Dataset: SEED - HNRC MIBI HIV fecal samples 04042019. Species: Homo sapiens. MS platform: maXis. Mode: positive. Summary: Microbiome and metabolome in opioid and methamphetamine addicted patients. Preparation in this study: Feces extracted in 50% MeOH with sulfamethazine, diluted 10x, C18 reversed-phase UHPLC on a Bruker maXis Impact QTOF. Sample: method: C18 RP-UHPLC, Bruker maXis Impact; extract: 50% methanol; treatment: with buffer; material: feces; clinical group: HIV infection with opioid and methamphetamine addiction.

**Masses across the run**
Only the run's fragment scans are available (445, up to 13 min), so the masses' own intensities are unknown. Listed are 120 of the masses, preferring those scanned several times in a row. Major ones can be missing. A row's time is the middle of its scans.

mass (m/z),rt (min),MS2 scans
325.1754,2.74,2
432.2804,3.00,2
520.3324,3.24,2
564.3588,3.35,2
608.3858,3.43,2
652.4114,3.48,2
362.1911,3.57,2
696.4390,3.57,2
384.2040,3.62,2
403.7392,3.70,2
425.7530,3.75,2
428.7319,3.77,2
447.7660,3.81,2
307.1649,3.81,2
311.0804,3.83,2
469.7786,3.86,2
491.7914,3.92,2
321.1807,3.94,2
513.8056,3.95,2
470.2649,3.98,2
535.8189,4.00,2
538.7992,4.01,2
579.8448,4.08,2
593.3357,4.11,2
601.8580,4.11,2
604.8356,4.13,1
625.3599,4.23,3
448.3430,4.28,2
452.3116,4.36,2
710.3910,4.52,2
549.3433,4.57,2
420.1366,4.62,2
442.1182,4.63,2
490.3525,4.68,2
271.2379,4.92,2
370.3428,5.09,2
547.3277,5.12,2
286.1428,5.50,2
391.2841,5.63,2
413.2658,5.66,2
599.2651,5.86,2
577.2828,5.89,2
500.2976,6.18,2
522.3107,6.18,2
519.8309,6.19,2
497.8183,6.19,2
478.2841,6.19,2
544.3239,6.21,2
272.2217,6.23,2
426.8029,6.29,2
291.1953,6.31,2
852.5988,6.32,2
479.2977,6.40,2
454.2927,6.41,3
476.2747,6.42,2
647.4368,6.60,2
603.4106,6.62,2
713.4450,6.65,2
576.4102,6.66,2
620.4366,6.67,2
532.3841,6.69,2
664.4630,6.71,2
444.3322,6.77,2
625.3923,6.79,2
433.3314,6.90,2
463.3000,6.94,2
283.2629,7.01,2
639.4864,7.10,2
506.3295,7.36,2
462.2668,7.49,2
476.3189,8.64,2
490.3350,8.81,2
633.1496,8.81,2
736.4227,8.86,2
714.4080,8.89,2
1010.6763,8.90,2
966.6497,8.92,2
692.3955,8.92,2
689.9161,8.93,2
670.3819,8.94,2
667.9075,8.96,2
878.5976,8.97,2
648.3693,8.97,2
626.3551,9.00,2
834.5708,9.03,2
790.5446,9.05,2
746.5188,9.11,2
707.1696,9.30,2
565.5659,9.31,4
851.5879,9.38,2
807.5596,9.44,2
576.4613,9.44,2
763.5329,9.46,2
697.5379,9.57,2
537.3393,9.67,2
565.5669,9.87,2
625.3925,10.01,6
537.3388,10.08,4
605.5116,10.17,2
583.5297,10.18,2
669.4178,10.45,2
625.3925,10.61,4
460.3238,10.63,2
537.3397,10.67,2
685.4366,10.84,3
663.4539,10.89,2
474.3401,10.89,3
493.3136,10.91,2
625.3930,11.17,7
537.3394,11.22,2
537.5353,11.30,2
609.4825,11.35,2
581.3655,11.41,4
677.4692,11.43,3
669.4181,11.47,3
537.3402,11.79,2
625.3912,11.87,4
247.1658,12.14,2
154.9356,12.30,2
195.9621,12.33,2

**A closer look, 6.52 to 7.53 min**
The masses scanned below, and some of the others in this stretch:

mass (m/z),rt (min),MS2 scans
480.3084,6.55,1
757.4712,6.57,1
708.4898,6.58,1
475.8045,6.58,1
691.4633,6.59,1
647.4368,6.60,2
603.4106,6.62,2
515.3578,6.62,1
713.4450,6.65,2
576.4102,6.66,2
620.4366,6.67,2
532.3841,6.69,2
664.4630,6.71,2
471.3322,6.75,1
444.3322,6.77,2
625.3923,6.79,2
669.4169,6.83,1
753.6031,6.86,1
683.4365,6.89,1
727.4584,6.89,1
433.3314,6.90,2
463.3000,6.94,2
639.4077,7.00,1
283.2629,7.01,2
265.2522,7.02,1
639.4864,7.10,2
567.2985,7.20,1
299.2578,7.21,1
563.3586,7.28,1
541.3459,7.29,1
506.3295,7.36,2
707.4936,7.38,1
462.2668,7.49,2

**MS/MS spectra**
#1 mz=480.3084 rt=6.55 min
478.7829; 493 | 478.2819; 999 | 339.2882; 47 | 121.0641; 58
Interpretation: Ion formula probably C23H47NO7P+. Much of the strong signal is not assigned to this ion.

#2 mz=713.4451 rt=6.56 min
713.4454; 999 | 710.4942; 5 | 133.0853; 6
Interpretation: C36H66NaO12+; most likely C36H66O12 as [M+Na]+. No structure assigned. This ion alone may not settle the call. (p = 0.91)

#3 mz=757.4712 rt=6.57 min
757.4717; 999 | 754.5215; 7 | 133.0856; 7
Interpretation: C38H70NaO13+; most likely C38H70O13 as [M+Na]+. No structure assigned. This ion alone may not settle the call. (p = 0.92)

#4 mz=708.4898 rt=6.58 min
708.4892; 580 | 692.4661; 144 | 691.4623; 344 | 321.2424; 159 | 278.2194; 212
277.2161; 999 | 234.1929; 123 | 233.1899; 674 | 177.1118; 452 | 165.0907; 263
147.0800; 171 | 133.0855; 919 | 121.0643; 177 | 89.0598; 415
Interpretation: Comes out with scan 2, and together they fit one molecule, C36H66O12, as [M+Na]+ there and [M+NH4]+ here. So this ion is probably C36H70NO12+.
Candidates for C36H66O12 [M+NH4]+, with the chance of each: Octoxynol-11, CC(C)(C)CC(C)(C)c1ccc(OCCOCCOCCOCCOCCOCCOCCOCCOCCOCCOCCO)cc1: 0.41 | CCCCCCCCc1ccc(OCCOCCOCCOCCOCCOCCOCCOCCOCCOCCOCCO)cc1: 0.20 | none of these: 0.39

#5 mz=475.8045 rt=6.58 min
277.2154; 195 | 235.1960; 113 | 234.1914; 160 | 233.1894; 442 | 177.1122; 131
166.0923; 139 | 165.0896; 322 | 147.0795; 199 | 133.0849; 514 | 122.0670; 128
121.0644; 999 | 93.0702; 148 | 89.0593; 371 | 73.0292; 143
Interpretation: Fragments with one fitting formula: 93.0702 C7H9+, 89.0593 C4H9O2+, 73.0292 C3H5O2+. Often a marker: 89.0593 (polyethylene glycol unit); isomers are possible. Formula: undetermined. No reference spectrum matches.

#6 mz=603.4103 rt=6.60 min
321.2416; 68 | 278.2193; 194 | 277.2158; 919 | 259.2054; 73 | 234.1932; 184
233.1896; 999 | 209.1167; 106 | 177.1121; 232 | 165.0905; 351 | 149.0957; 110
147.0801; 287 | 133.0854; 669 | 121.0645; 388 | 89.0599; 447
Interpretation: Composition C32H59O10+; not identified further. (p = 0.99) Likely class: Benzene and substituted derivatives.

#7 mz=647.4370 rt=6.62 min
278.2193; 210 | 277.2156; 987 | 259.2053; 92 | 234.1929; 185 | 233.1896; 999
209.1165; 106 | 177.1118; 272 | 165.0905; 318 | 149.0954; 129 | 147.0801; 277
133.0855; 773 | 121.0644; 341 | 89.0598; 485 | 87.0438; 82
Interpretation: C34H63O11+; most likely C34H62O11 as [M+H]+. No structure assigned. (p = 0.94).
Candidates for C34H62O11 [M+H]+, with the chance of each: Oxtoxynol-10, CC(C)(C)CC(C)(C)c1ccc(OCCOCCOCCOCCOCCOCCOCCOCCOCCOCCO)cc1: 0.45 | CCCCCCCCc1ccc(OCCOCCOCCOCCOCCOCCOCCOCCOCCOCCO)cc1: 0.10 | CC(C)(C)CC(C)(C)c1ccccc1OCCOCCOCCOCCOCCOCCOCCOCCOCCOCCO: 0.04 | none of these: 0.41

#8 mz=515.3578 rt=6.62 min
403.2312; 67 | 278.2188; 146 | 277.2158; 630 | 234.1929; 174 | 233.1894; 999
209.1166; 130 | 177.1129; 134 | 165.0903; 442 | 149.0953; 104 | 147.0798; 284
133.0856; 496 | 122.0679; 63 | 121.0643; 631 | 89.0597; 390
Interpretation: [M+H]+ of C28H50O8; best candidate, uncertain: CC(C)(C)CC(C)(C)c1ccc(OCCOCCOCCOCCOCCOCCOCCO)cc1. (p = 0.65). Likely class: Benzene and substituted derivatives.
Candidates for C28H50O8 [M+H]+, with the chance of each: CC(C)(C)CC(C)(C)c1ccc(OCCOCCOCCOCCOCCOCCOCCO)cc1: 0.65 | CCCCCCCCc1ccc(OCCOCCOCCOCCOCCOCCOCCO)cc1: 0.03 | none of these: 0.32

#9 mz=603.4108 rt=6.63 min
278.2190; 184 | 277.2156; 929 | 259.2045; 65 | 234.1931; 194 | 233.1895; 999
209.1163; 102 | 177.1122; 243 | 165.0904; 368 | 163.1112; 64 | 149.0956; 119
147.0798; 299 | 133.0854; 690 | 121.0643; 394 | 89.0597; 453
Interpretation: Composition C32H59O10+; not identified further. (p = 0.99) Likely class: Benzene and substituted derivatives.

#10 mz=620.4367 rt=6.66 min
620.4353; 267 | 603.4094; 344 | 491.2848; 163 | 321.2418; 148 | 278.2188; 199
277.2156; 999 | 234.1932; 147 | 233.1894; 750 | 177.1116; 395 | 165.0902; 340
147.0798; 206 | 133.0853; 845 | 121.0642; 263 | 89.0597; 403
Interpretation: Fragments: 277.2156 C18H29O2+, 233.1894 C16H25O+, 133.0853 C6H13O3+, 89.0597 C4H9O2+. C32H62NO10+; most likely C32H58O10 as [M+NH4]+. No structure assigned. (p = 0.97). Likely class: Benzene and substituted derivatives.
Candidates for C32H58O10 [M+NH4]+, with the chance of each: Igepal CA, CC(C)(C)CC(C)(C)c1ccc(OCCOCCOCCOCCOCCOCCOCCOCCOCCO)cc1: 0.44 | CCCCCCCCc1ccc(OCCOCCOCCOCCOCCOCCOCCOCCOCCO)cc1: 0.14 | none of these: 0.42

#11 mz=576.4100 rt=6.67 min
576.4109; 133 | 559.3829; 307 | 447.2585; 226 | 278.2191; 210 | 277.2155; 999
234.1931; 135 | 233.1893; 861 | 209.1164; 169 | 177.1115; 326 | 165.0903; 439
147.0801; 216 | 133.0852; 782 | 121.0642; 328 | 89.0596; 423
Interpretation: Neutral losses: NH3 to 559.3829. [M+NH4]+ of C30H54O9; best candidate, uncertain: Anapoe-X-114, CC(C)(C)CC(C)(C)c1ccc(OCCOCCOCCOCCOCCOCCOCCOCCO)cc1. (p = 0.59). Likely class: Benzene and substituted derivatives.
Candidates for C30H54O9 [M+NH4]+, with the chance of each: Anapoe-X-114, CC(C)(C)CC(C)(C)c1ccc(OCCOCCOCCOCCOCCOCCOCCOCCO)cc1: 0.59 | none of these: 0.41

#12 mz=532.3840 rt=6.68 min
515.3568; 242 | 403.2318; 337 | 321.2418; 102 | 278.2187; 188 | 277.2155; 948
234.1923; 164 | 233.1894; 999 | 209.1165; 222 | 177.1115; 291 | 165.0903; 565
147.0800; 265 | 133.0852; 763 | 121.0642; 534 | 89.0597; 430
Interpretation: Elutes with scan 8, and the two masses fit one molecule, C28H50O8, as [M+H]+ there and [M+NH4]+ here. Neutral losses: NH3 to 515.3568. Likely CC(C)(C)CC(C)(C)c1ccc(OCCOCCOCCOCCOCCOCCOCCO)cc1 (C28H50O8, [M+NH4]+). (p = 0.76). Likely class: Benzene and substituted derivatives.
Candidates for C28H50O8 [M+NH4]+, with the chance of each: CC(C)(C)CC(C)(C)c1ccc(OCCOCCOCCOCCOCCOCCOCCO)cc1: 0.76 | none of these: 0.24

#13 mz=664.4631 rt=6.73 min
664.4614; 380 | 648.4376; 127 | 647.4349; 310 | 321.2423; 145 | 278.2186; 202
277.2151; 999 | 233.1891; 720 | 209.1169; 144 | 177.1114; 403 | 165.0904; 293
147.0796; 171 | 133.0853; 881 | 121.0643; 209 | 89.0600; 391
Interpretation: Assigned ions: 277.2151 C18H29O2+, 233.1891 C16H25O+, 177.1114 C8H17O4+, 133.0853 C6H13O3+. C34H66NO11+; most likely C34H62O11 as [M+NH4]+. No structure assigned. (p = 0.95).
Candidates for C34H62O11 [M+NH4]+, with the chance of each: Oxtoxynol-10, CC(C)(C)CC(C)(C)c1ccc(OCCOCCOCCOCCOCCOCCOCCOCCOCCOCCO)cc1: 0.47 | CCCCCCCCc1ccc(OCCOCCOCCOCCOCCOCCOCCOCCOCCOCCO)cc1: 0.09 | CCCCCC(C)(C)c1ccc(OCCOCCOCCOCCOCCOCCOCCOCCOCCOCCO)cc1: 0.03 | none of these: 0.41

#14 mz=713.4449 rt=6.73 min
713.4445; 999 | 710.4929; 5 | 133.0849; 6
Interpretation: C36H66NaO12+; most likely C36H66O12 as [M+Na]+. No structure assigned. This ion alone may not settle the call. (p = 0.91)

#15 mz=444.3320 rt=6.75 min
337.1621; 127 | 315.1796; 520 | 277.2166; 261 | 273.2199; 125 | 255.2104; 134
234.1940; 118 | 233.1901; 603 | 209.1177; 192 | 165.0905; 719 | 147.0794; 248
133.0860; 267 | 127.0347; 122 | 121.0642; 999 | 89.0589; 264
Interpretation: Assigned ions: 315.1796 C16H27O6+, 233.1901 C16H25O+, 165.0905 C10H13O2+, 121.0642 C8H9O+. [M+NH4]+ of C24H42O6; best candidate, uncertain: CC(C)(C)CC(C)(C)c1ccc(OCCOCCOCCOCCOCCO)cc1. (p = 0.65). Likely class: Benzene and substituted derivatives.
Candidates for C24H42O6 [M+NH4]+, with the chance of each: CC(C)(C)CC(C)(C)c1ccc(OCCOCCOCCOCCOCCO)cc1: 0.65 | CCCCCC(C)(C)c1ccc(OCCOCCOCCOCCOCCO)cc1: 0.04 | none of these: 0.31

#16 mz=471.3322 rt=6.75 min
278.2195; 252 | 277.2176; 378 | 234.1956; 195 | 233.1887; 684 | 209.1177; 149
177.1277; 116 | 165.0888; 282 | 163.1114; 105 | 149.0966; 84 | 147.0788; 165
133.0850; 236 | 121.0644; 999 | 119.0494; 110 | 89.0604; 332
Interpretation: [M+H]+ of C26H46O7; best candidate, uncertain: CC(C)(C)CC(C)(C)c1ccc(OCCOCCOCCOCCOCCOCCO)cc1. (p = 0.62). Likely class: Benzene and substituted derivatives.
Candidates for C26H46O7 [M+H]+, with the chance of each: CC(C)(C)CC(C)(C)c1ccc(OCCOCCOCCOCCOCCOCCO)cc1: 0.62 | none of these: 0.38

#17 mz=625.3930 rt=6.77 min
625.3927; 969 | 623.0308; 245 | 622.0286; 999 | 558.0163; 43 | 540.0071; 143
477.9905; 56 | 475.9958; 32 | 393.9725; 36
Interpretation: Composition C32H58NaO10+; not identified further. This ion alone may not settle the call. Much of the strong signal is not assigned to this ion.

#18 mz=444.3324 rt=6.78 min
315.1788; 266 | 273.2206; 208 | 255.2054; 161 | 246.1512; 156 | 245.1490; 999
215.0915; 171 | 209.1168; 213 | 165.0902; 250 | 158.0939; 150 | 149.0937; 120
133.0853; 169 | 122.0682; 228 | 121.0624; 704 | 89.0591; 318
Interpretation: Ion formula probably C24H46NO6+. Much of the strong signal is not assigned to this ion.

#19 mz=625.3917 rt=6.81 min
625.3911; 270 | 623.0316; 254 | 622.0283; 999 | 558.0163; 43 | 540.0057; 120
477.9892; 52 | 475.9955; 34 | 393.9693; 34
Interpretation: Composition C32H58NaO10+; not identified further. This ion alone may not settle the call. Much of the strong signal is not assigned to this ion.

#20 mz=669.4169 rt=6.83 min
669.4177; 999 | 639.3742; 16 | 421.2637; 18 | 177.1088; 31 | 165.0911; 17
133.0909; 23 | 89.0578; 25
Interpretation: Composition C34H62NaO11+; not identified further. This ion alone may not settle the call.

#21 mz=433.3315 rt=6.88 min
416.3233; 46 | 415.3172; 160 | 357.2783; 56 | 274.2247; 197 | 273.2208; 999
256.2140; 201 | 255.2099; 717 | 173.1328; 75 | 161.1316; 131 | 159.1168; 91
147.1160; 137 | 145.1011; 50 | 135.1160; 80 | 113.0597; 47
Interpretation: Assigned product ions: 415.3172 C27H43O3+, 273.2208 C19H29O+, 255.2099 C19H27+. Composition C27H45O4+; not identified further. (p = 1.00)

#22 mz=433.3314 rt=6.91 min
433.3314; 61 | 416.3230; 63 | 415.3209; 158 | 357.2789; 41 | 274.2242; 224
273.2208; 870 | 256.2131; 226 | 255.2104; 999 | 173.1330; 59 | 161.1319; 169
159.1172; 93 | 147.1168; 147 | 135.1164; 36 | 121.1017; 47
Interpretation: Composition C27H45O4+; not identified further. (p = 1.00)

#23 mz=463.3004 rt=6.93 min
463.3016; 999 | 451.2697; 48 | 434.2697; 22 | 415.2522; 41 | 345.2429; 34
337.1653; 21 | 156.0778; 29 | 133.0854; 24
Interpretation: Ion formula probably C25H44NaO6+. This ion alone may not settle the call.

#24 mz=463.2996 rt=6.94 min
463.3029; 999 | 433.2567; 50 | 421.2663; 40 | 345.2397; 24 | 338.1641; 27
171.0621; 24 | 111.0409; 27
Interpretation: Ion formula probably C25H44NaO6+. This ion alone may not settle the call. (p = 0.52)

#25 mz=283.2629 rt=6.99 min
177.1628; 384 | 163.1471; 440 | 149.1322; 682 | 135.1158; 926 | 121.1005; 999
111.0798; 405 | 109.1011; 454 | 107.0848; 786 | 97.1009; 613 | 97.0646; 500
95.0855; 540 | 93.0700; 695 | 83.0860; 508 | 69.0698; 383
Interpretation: C18H35O2+; most likely C18H34O2 as [M+H]+. No structure assigned. (p = 0.86) Likely class: Fatty Acyls.

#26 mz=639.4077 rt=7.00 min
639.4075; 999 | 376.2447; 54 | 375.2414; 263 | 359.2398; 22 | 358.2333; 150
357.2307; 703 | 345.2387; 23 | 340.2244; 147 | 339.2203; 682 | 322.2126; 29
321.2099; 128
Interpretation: Composition C33H60NaO10+; not identified further. This ion alone may not settle the call.

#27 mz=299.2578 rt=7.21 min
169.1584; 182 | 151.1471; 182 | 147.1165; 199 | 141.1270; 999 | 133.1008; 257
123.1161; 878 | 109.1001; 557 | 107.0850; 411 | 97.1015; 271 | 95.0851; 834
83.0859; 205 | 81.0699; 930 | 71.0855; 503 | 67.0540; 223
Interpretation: [M+H]+ of C18H34O3; best candidate, uncertain: 10-Oxooctadecanoic acid, CCCCCCCCC(=O)CCCCCCCCC(=O)O. (p = 0.65). Likely class: Fatty Acyls.
Candidates for C18H34O3 [M+H]+, with the chance of each: 10-Oxooctadecanoic acid, CCCCCCCCC(=O)CCCCCCCCC(=O)O: 0.65 | none of these: 0.35

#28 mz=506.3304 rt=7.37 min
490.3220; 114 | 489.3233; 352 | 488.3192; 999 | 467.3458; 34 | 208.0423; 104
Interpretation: Neutral losses: H2O to 488.3192. Ranked ion formulas (unconfirmed): C29H48NO4S+ 0.49; C23H49NNaO9+ 0.48. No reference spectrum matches.

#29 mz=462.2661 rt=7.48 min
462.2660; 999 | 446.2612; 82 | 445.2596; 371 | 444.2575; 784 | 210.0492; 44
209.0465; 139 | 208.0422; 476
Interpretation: Ranked ion formulas (unconfirmed): C26H40NO4S+ 0.50; C20H41NNaO9+ 0.49. The first would be C26H39NO4S as [M+H]+. Under C26H40NO4S+: assigned ions: 444.2575 C26H38NO3S+, 208.0422 C10H10NO2S+. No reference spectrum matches.

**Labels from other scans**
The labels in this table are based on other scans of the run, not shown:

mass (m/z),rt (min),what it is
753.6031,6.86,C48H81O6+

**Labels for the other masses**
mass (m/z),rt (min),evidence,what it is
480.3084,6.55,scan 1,tentatively C23H47NO7P+ (the spectrum may be mixed)
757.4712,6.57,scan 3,probably C38H70O13 [M+Na]+
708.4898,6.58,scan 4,"probably C36H66O12 [M+NH4]+, in a PEG-type series, so probably a contaminant"
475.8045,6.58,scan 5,unassigned
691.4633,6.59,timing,"probably [M+H]+ of the molecule that gives 708.4898 (C36H66O12), in a PEG-type series, so probably a contaminant"
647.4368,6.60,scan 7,probably C34H62O11 [M+H]+
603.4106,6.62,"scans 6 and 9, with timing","probably [M+H]+ of the molecule that gives 620.4366 (C32H58O10), in a PEG-type series, so probably a contaminant"
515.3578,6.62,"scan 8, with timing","probably [M+H]+ of the molecule that gives 532.3841 (C28H50O8), usually a lab contaminant"
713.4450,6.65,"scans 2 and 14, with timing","probably [M+Na]+ of the molecule that gives 708.4898 (C36H66O12), in a PEG-type series, so probably a contaminant"
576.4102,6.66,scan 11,"tentatively Anapoe-X-114, C30H54O9 [M+NH4]+, usually a lab contaminant"
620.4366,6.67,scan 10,"probably C32H58O10 [M+NH4]+, in a PEG-type series, so probably a contaminant"
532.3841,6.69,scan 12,"likely CC(C)(C)CC(C)(C)c1ccc(OCCOCCOCCOCCOCCOCCOCCO)cc1, C28H50O8 [M+NH4]+, usually a lab contaminant"
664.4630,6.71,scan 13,"probably C34H62O11 [M+NH4]+, in a PEG-type series, so probably a contaminant"
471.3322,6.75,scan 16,"tentatively CC(C)(C)CC(C)(C)c1ccc(OCCOCCOCCOCCOCCOCCO)cc1, C26H46O7 [M+H]+, usually a lab contaminant"
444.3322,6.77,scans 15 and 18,"tentatively CC(C)(C)CC(C)(C)c1ccc(OCCOCCOCCOCCOCCO)cc1, C24H42O6 [M+NH4]+, usually a lab contaminant"
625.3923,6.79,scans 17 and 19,probably C32H58NaO10+ (the spectrum may be mixed)
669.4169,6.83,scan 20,probably C34H62NaO11+
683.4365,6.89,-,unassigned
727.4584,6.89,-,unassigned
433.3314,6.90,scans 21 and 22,C27H45O4+
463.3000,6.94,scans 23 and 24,tentatively C25H44NaO6+
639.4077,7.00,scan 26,probably C33H60NaO10+
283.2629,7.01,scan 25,probably C18H34O2 [M+H]+
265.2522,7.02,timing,probably [M+H-H2O]+ of the molecule that gives 283.2629 (C18H34O2)
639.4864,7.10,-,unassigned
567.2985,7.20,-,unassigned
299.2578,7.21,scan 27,"tentatively 10-Oxooctadecanoic acid, C18H34O3 [M+H]+"
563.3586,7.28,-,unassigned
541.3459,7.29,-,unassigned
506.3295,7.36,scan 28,unassigned
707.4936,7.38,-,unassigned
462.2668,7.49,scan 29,unassigned

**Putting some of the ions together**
- At 6.58 min, 3 masses probably come from one molecule, C36H66O12, in a PEG-type series, so probably a contaminant: 708.4898 [M+NH4]+, 691.4633 [M+H]+ and 713.4450 [M+Na]+.
- At 6.67 min, 2 masses probably come from one molecule, C32H58O10, in a PEG-type series, so probably a contaminant: 620.4366 [M+NH4]+ and 603.4106 [M+H]+.
- At 6.69 min, 2 masses probably come from one molecule, likely CC(C)(C)CC(C)(C)c1ccc(OCCOCCOCCOCCOCCOCCOCCO)cc1 (C28H50O8), usually a lab contaminant: 532.3841 [M+NH4]+ and 515.3578 [M+H]+.
- At 7.01 min, 2 masses probably come from one molecule, C18H34O2: 283.2629 [M+H]+ and 265.2522 [M+H-H2O]+.